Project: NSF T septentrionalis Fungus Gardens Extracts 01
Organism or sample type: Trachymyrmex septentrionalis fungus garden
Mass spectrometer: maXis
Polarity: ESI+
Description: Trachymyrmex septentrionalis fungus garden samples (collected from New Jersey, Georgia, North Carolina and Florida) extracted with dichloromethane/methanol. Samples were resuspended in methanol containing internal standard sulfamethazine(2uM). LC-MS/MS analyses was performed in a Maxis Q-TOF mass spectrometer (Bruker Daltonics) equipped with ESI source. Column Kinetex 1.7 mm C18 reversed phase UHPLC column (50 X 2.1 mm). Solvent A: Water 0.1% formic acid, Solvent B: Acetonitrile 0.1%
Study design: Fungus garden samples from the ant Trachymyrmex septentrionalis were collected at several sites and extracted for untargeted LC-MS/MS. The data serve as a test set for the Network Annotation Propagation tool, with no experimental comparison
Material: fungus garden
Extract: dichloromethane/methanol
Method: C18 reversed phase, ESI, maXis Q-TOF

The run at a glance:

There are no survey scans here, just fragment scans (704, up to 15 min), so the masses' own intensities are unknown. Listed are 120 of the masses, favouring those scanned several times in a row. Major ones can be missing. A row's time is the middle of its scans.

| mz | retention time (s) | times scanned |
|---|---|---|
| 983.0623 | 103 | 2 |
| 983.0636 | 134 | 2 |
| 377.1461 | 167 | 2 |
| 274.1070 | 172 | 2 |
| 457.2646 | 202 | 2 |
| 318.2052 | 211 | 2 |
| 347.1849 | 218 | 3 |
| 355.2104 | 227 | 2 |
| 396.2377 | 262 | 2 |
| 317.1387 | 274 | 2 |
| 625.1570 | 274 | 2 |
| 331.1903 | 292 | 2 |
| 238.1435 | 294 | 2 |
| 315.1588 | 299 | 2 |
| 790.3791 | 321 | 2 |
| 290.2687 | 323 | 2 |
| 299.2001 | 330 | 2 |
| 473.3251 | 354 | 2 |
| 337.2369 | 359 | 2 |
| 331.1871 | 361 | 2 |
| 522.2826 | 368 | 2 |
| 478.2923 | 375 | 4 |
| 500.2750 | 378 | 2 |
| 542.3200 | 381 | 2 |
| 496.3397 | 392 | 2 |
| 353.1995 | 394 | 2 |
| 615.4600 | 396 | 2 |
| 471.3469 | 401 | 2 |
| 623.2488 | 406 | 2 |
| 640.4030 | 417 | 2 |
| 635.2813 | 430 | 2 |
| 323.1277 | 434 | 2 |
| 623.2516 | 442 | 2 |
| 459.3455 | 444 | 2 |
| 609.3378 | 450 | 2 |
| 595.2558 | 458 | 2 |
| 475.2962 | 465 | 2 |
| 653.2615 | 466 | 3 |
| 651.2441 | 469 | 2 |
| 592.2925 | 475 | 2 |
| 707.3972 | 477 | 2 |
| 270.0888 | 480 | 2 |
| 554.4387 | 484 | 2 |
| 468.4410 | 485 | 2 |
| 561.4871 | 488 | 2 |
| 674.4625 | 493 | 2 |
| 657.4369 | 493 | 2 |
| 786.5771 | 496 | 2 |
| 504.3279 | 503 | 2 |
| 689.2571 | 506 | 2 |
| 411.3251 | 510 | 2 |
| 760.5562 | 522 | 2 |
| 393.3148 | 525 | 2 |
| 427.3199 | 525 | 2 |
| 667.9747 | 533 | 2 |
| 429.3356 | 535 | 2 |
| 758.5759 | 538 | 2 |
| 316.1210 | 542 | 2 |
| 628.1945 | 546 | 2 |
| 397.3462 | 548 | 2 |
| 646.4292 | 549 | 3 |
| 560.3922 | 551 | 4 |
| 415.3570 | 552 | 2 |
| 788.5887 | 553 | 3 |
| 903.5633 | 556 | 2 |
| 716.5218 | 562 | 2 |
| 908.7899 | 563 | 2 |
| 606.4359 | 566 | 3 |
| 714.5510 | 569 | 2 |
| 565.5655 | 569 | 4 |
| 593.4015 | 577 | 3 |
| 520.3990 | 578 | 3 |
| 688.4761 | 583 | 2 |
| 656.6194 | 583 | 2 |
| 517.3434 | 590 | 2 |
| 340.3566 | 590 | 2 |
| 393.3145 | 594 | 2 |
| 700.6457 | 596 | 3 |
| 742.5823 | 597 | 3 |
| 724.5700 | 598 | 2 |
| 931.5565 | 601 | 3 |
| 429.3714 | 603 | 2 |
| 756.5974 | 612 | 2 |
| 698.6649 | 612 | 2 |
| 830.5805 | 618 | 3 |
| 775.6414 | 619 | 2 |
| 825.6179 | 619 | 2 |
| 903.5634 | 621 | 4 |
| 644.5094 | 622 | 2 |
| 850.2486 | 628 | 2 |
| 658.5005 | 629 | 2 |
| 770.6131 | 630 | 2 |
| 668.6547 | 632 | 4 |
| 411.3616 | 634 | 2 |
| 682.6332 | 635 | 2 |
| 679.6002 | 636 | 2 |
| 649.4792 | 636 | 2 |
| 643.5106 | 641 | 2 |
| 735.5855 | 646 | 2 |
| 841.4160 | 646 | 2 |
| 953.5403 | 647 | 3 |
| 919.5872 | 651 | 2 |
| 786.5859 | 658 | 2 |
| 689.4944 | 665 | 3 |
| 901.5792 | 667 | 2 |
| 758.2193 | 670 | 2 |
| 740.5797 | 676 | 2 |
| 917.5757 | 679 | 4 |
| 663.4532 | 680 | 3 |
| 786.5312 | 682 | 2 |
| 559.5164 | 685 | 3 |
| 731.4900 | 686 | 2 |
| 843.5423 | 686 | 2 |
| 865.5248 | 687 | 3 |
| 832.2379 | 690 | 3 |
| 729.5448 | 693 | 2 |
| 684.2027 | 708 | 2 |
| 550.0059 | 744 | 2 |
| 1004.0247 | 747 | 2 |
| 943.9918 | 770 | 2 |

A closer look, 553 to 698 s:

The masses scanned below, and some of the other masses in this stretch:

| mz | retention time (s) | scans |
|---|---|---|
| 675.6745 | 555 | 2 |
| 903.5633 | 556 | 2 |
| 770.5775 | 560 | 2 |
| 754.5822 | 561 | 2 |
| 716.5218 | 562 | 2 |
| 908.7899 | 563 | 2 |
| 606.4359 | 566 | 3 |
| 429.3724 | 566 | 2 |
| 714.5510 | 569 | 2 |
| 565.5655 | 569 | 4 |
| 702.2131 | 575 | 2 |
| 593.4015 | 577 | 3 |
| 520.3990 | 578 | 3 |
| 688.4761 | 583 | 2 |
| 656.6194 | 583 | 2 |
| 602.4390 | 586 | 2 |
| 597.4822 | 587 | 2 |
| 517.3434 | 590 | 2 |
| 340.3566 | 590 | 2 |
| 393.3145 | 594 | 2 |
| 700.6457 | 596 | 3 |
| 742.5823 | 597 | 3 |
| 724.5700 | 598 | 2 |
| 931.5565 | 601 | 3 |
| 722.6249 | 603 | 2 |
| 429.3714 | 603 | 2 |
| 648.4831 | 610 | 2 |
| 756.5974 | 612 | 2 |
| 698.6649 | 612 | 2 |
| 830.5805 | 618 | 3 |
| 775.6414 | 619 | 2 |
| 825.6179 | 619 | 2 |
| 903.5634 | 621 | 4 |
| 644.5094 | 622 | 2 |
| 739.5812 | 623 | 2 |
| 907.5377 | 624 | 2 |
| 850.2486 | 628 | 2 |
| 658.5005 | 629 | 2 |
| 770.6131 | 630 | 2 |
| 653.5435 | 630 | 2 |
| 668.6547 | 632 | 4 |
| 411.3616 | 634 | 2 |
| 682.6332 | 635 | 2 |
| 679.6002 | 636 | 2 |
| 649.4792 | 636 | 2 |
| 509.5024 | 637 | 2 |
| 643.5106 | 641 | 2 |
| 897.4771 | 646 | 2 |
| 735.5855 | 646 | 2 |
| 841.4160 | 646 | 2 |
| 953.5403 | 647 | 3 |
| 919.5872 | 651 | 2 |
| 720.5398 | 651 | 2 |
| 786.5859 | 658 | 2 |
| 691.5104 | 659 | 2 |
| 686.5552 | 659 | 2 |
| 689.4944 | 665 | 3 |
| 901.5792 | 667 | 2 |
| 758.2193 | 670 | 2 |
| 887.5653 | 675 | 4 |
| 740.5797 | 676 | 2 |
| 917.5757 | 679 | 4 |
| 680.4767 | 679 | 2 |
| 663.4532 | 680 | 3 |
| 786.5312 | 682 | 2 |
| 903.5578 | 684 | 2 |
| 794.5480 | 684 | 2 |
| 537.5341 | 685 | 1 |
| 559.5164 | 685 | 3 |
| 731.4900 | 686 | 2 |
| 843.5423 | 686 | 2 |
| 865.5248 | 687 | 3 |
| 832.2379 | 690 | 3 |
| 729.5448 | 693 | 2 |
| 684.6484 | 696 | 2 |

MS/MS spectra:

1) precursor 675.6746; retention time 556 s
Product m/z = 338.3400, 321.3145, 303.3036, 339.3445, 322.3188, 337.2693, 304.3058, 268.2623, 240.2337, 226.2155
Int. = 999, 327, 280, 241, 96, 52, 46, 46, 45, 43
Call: The ion is C44H87N2O2+. Class: Fatty Acyls.
Assigned peaks:
- 338.3400 C22H44NO+
- 321.3145 C22H41O+
- 303.3036 C22H39+
- 268.2623 C17H34NO+
- 226.2155 C14H28NO+

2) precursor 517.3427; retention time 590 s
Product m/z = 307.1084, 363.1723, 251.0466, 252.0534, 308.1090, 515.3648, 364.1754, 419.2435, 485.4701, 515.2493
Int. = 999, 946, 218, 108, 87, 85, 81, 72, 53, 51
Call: Ion C31H50O4P+, likely [M+H]+ of C31H49O4P; structure open. Class: Organic phosphoric acids and derivatives.
Assigned peaks:
- 363.1723 C20H28O4P+
- 307.1084 C16H20O4P+
- 252.0534 C12H13O4P+•
- 251.0466 C12H12O4P+
Possible structures for C31H49O4P [M+H]+ (probability):
- CC(C)OP(=O)(Oc1ccc(C(C)(C)C)cc1C(C)(C)C)Oc1ccc(C(C)(C)C)cc1C(C)(C)C (in silico) 0.14
- CCCOP(=O)(Oc1ccc(C(C)(C)C)cc1C(C)(C)C)Oc1ccc(C(C)(C)C)cc1C(C)(C)C (in silico) 0.06
- none of these 0.80

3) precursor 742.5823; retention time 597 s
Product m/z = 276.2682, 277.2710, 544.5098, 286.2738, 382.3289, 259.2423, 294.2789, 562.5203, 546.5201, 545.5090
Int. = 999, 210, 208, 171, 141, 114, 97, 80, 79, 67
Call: Lipid HexCer 36:2;O3 (C42H79NO9, [M+H]+); chains and positions are not fixed.
Assigned peaks:
- 562.5203 C36H68NO3+
- 545.5090 C40H65+
- 544.5098 C36H66NO2+
- 294.2789 C19H36NO+
- 286.2738 C17H36NO2+
- 276.2682 C19H34N+
- 259.2423 C19H31+

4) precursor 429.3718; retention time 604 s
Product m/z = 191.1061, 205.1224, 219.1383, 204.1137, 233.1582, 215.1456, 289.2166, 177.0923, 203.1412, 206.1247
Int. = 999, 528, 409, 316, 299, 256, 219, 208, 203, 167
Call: The ion is C29H49O2+.
Assigned peaks:
- 289.2166 C19H29O2+
- 219.1383 C14H19O2+
- 205.1224 C13H17O2+
- 204.1137 C13H16O2+•
- 191.1061 C12H15O2+

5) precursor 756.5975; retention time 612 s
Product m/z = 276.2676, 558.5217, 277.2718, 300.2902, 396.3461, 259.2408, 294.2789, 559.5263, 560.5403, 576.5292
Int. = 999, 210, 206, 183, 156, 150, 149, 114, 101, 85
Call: Ion C43H82NO9+, likely [M+H]+ of C43H81NO9; structure open. Class: Sphingolipids.
Assigned peaks:
- 560.5403 C37H70NO2+
- 396.3461 C24H46NO3+
- 300.2902 C18H38NO2+
- 294.2789 C19H36NO+
- 276.2676 C19H34N+
- 259.2408 C19H31+

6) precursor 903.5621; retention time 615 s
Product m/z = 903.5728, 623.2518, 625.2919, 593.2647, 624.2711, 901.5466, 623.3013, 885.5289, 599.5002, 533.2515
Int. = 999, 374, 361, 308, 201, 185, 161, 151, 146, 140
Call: Best ion formula, uncertain: C55H75N4O7+. This spectrum alone may not be enough to confirm it.
Assigned peaks:
- 903.5728 precursor
- 885.5289 C55H71N3O7+•
- 625.2919 C37H41N2O7+
- 624.2711 C36H38N3O7+
- 623.3013 C39H43O7+
- 623.2518 C35H35N4O7+
- 593.2647 C36H37N2O6+

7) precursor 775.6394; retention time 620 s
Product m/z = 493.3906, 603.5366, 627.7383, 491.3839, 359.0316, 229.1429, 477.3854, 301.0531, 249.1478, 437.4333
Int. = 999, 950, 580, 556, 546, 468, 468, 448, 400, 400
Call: Best ion formula, uncertain: C48H87O7+. Another ion of the same compound would help confirm this. Some main peaks are unassigned, so the spectrum may be mixed.

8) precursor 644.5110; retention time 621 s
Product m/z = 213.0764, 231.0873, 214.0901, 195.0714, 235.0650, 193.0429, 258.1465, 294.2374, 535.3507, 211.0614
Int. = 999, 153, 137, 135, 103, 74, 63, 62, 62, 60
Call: Best ion formula, uncertain: C36H70NO8+. A better scan would help confirm this.
Assigned peaks:
- 213.0764 C10H13O5+

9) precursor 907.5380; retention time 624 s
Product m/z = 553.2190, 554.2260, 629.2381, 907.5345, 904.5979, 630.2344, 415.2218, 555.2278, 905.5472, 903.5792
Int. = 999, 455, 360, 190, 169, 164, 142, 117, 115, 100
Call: Best ion formula, uncertain: C55H72N4NaO6+. A better scan would help confirm this.
Assigned peaks:
- 907.5345 precursor
- 553.2190 C33H30N4NaO3+

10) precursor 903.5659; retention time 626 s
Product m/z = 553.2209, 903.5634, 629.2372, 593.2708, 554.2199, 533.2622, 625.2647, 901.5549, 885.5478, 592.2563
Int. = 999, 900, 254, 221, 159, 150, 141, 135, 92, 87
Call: Ion C55H75N4O7+, likely [M+H]+ of C55H74N4O7; structure open. A better scan would help confirm this.
Assigned peaks:
- 903.5634 precursor
- 885.5478 C55H73N4O6+
- 625.2647 C35H37N4O7+
- 553.2209 C34H33O7+
- 533.2622 C31H37N2O6+

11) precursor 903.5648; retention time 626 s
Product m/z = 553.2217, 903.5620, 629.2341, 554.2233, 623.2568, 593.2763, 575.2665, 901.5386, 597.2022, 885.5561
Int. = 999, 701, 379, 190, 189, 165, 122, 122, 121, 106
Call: Ion C55H75N4O7+, likely [M+H]+ of C55H74N4O7; structure open. Class: Tetrapyrroles and derivatives. A better scan would help confirm this.
Assigned peaks:
- 903.5620 precursor
- 593.2763 C35H37N4O5+
- 575.2665 C35H35N4O4+
- 553.2217 C34H33O7+

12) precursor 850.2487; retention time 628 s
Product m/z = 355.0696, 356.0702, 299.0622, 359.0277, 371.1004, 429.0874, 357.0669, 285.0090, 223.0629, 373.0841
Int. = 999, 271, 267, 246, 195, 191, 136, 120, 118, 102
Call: Likely siloxane background ion.

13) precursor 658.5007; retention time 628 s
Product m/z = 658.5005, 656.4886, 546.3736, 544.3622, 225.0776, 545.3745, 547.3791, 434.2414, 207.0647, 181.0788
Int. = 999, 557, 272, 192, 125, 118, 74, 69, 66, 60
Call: Best ion formula, uncertain: C38H69NNaO6+. Another ion of the same compound would help confirm this.

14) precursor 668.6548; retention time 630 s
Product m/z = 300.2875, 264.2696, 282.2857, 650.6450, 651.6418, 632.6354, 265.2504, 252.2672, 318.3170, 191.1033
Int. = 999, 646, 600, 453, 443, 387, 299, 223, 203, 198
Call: The ion is C42H86NO4+.

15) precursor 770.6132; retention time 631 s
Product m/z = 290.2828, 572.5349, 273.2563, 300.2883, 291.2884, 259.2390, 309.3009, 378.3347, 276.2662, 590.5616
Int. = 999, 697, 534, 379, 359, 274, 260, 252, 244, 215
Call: Best ion formula, uncertain: C44H84NO9+.
Assigned peaks:
- 378.3347 C24H44NO2+
- 300.2883 C18H38NO2+
- 290.2828 C20H36N+
- 273.2563 C20H33+

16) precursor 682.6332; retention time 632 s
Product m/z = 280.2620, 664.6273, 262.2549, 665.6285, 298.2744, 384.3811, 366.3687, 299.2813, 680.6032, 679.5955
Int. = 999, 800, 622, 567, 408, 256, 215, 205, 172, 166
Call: Ion C42H84NO5+, likely [M+H]+ of C42H83NO5; structure open.

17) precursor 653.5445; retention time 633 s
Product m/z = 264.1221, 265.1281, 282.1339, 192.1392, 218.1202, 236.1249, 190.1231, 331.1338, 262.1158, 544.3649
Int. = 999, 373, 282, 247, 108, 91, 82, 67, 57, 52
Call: Best ion formula, uncertain: C38H73N2O6+. Another ion of the same compound would help confirm this.
Assigned peaks:
- 282.1339 C14H20NO5+
- 264.1221 C14H18NO4+
- 190.1231 C12H16NO+

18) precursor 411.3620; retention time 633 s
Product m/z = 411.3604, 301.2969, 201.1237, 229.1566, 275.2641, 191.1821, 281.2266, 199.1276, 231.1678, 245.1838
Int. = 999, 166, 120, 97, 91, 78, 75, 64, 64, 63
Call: The ion is C29H47O+. A better scan would help confirm this.

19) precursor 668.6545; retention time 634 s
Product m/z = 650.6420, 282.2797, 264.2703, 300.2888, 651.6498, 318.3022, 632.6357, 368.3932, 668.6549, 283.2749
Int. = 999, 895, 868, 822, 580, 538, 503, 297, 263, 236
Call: The ion is C42H86NO4+. A better scan would help confirm this.

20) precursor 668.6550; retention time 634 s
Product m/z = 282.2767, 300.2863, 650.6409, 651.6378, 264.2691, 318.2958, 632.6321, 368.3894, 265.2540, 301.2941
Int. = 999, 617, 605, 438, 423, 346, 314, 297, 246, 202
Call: The ion is C42H86NO4+. A better scan would help confirm this.

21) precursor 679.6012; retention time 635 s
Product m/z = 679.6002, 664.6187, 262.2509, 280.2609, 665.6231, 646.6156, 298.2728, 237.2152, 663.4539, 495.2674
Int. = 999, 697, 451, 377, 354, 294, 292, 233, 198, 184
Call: Best ion formula, uncertain: C46H79O3+. A better scan would help confirm this. Some main peaks are unassigned, so the spectrum may be mixed.

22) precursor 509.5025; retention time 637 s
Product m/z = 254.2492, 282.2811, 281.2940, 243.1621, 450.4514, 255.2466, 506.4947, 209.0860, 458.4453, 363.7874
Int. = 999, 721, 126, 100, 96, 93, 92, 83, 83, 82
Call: The ion is C32H65N2O2+. A better scan would help confirm this.

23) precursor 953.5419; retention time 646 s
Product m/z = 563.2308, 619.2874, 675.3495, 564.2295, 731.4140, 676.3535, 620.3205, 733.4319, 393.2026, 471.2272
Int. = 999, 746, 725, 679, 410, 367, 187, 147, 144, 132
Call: Best ion formula, uncertain: C56H74N4NaO8+. Another ion of the same compound would help confirm this.
Assigned peaks:
- 675.3495 C39H48N4NaO5+
- 619.2874 C35H40N4NaO5+
- 564.2295 C28H35N3NaO8+

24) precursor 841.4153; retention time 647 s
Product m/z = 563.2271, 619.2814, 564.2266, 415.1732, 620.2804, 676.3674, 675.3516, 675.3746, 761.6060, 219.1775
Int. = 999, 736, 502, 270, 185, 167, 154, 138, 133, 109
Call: Best ion formula, uncertain: C49H61O12+. A better scan would help confirm this. Some main peaks are unassigned, so the spectrum may be mixed.

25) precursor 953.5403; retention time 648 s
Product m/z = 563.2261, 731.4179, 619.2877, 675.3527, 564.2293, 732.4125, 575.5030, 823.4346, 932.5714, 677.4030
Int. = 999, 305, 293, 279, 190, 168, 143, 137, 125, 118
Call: Best ion formula, uncertain: C56H74N4NaO8+. Another ion of the same compound would help confirm this.
Assigned peaks:
- 732.4125 C47H55N3NaO3+
- 619.2877 C35H40N4NaO5+

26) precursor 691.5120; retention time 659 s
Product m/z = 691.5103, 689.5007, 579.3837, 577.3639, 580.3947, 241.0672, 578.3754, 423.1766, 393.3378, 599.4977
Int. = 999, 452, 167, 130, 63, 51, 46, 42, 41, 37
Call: Best ion formula, uncertain: C39H72NaO8+. Another ion of the same compound would help confirm this.

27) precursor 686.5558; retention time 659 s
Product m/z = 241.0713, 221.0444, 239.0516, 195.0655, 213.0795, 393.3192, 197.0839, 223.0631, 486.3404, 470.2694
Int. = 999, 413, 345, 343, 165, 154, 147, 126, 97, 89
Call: Best ion formula, uncertain: C39H76NO8+. A better scan would help confirm this.
Assigned peaks:
- 486.3404 C26H48NO7+
- 393.3192 C21H45O6+
- 241.0713 C11H13O6+
- 221.0444 C11H9O5+
- 197.0839 C13H11NO+•
- 195.0655 C10H11O4+

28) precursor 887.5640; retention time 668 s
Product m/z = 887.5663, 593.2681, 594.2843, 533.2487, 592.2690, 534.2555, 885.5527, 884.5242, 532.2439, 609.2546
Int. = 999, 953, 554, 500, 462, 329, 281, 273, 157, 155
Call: The ion is C55H75N4O6+. A better scan would help confirm this.

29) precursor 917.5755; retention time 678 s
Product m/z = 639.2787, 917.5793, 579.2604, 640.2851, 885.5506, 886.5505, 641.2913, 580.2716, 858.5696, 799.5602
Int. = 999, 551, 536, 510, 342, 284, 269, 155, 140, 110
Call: Mass differences fit CH4O to 885.5506. No formula scored well. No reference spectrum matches.

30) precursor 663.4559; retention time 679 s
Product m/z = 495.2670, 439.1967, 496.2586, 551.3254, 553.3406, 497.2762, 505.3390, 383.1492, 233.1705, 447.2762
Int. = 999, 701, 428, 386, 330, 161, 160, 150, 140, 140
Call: Best ion formula, uncertain: C42H64O4P+.

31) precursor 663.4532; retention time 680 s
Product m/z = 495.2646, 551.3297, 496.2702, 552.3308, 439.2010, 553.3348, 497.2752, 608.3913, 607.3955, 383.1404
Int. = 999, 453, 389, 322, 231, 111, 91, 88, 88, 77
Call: Neutral formula C42H63O4P ([M+H]+); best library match Tris(2,4-di-tert-butylphenyl)phosphate, SMILES c1c(C(C)(C)C)ccc(OP(=O)(Oc2ccc(C(C)(C)C)cc2C(C)(C)C)Oc2ccc(C(C)(C)C)cc2C(C)(C)C)c1C(C)(C)C. Class: Organic acids and derivatives > Organic phosphoric acids and derivatives.
Assigned peaks:
- 551.3297 C34H48O4P+
- 495.2646 C30H40O4P+
- 439.2010 C26H32O4P+
- 383.1404 C22H24O4P+

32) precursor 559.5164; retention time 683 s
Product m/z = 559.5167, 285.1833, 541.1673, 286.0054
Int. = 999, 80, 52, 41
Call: The ion is C34H68N2NaO2+. Another ion of the same compound would help confirm this.

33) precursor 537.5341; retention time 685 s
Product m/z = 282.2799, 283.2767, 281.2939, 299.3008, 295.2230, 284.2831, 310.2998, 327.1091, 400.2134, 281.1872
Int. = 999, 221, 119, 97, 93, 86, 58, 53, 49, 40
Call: [M+H]+ of C34H68N2O2; a weak lead is N-[2-(hexadecanoylamino)ethyl]hexadecanamide, CCCCCCCCCCCCCCCC(=O)NCCNC(=O)CCCCCCCCCCCCCCC or something close to it. Class: Fatty Acyls. A better scan would help confirm this.
Assigned peaks:
- 282.2799 C18H36NO+
- 281.2939 C18H37N2+

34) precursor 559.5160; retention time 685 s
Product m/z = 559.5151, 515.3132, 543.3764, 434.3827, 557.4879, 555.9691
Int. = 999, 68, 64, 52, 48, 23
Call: Appears at about the same time as scan 33, and together they fit one molecule, C34H68N2O2, as [M+H]+ there and [M+Na]+ here. The ion is then C34H68N2NaO2+.

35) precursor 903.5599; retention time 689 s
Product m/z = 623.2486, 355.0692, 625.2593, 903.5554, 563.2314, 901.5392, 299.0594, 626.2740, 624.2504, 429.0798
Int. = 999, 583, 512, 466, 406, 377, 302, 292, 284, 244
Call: Best ion formula, uncertain: C55H75N4O7+. A better scan would help confirm this.
Assigned peaks:
- 903.5554 precursor
- 626.2740 C35H38N4O7+•
- 623.2486 C35H35N4O7+
- 563.2314 C35H33NO6+•
- 355.0692 C18H13NO7+•

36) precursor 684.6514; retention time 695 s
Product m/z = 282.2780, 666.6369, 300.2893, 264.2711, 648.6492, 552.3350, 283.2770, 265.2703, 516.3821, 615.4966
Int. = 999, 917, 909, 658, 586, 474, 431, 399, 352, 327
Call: Best ion formula, uncertain: C42H86NO5+. Some main peaks are unassigned, so the spectrum may be mixed.

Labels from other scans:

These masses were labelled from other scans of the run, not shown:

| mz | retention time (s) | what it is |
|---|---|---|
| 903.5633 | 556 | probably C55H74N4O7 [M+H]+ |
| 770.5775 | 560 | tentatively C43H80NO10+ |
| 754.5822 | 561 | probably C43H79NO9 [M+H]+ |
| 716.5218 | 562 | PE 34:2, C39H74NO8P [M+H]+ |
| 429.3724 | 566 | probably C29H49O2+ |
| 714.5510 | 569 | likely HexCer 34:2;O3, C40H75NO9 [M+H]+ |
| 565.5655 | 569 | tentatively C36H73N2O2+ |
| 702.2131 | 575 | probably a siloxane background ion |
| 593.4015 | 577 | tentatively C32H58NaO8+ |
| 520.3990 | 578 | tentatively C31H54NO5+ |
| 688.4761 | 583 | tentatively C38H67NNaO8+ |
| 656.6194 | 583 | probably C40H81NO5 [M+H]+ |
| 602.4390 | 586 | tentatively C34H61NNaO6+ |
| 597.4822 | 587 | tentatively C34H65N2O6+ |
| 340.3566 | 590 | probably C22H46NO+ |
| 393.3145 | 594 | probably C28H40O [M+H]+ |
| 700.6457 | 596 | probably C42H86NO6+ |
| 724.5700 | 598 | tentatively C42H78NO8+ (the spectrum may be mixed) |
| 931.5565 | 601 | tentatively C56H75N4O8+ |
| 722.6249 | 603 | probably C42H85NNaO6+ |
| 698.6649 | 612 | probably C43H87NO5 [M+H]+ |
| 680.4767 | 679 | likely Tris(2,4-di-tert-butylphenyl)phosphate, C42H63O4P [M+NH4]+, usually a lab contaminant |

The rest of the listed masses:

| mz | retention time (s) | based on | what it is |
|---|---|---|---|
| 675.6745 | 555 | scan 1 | C44H87N2O2+ |
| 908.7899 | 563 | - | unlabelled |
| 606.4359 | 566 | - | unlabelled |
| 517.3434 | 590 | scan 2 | probably C31H49O4P [M+H]+ |
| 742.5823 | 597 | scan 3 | HexCer 36:2;O3, C42H79NO9 [M+H]+ |
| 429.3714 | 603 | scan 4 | C29H49O2+ |
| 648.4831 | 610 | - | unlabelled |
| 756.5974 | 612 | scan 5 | probably C43H81NO9 [M+H]+ |
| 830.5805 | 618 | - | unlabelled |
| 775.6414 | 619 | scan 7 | tentatively C48H87O7+ (the spectrum may be mixed) |
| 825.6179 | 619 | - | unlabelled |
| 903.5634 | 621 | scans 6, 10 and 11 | probably C55H74N4O7 [M+H]+ |
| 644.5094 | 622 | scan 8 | tentatively C36H70NO8+ |
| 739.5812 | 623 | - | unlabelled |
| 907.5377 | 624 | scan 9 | tentatively C55H72N4NaO6+ |
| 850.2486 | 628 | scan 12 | probably a siloxane background ion |
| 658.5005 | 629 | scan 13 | tentatively C38H69NNaO6+ |
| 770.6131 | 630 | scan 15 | tentatively C44H84NO9+ |
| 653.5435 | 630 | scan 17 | tentatively C38H73N2O6+ |
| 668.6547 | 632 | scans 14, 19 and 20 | probably C42H86NO4+ |
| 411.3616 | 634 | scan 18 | probably C29H47O+ |
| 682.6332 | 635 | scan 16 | probably C42H83NO5 [M+H]+ |
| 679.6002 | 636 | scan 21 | tentatively C46H79O3+ (the spectrum may be mixed) |
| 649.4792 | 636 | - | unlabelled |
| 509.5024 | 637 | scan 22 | probably C32H65N2O2+ |
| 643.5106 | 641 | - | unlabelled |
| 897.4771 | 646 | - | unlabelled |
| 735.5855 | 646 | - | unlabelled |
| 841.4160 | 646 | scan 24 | tentatively C49H61O12+ (the spectrum may be mixed) |
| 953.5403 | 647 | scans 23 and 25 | tentatively C56H74N4NaO8+ |
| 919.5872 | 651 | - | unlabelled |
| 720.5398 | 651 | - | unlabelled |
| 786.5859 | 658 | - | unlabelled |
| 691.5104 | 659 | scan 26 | tentatively C39H72NaO8+ |
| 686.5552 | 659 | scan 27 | tentatively C39H76NO8+ |
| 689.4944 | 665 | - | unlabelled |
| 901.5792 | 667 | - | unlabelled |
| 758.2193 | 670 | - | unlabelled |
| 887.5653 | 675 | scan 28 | probably C55H75N4O6+ |
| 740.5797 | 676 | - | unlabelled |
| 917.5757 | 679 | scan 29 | unlabelled |
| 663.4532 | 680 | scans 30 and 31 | putatively Tris(2,4-di-tert-butylphenyl)phosphate, C42H63O4P [M+H]+, usually a lab contaminant |
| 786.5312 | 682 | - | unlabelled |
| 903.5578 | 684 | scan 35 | tentatively C55H75N4O7+ |
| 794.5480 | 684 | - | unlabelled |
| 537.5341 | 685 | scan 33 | tentatively N-[2-(hexadecanoylamino)ethyl]hexadecanamide or an isomer, C34H68N2O2 [M+H]+, usually a lab contaminant |
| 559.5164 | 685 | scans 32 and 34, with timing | probably [M+Na]+ of the molecule that gives 537.5341 (tentatively N-[2-(hexadecanoylamino)ethyl]hexadecanamide or an isomer), usually a lab contaminant |
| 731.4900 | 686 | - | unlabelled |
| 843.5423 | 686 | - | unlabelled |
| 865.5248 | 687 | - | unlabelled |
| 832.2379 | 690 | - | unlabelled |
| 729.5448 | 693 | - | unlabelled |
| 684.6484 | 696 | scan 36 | tentatively C42H86NO5+ (the spectrum may be mixed) |

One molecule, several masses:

- At 685 s, 2 masses probably come from one molecule, tentatively N-[2-(hexadecanoylamino)ethyl]hexadecanamide or an isomer (C34H68N2O2), usually a lab contaminant: 537.5341 [M+H]+ and 559.5164 [M+Na]+.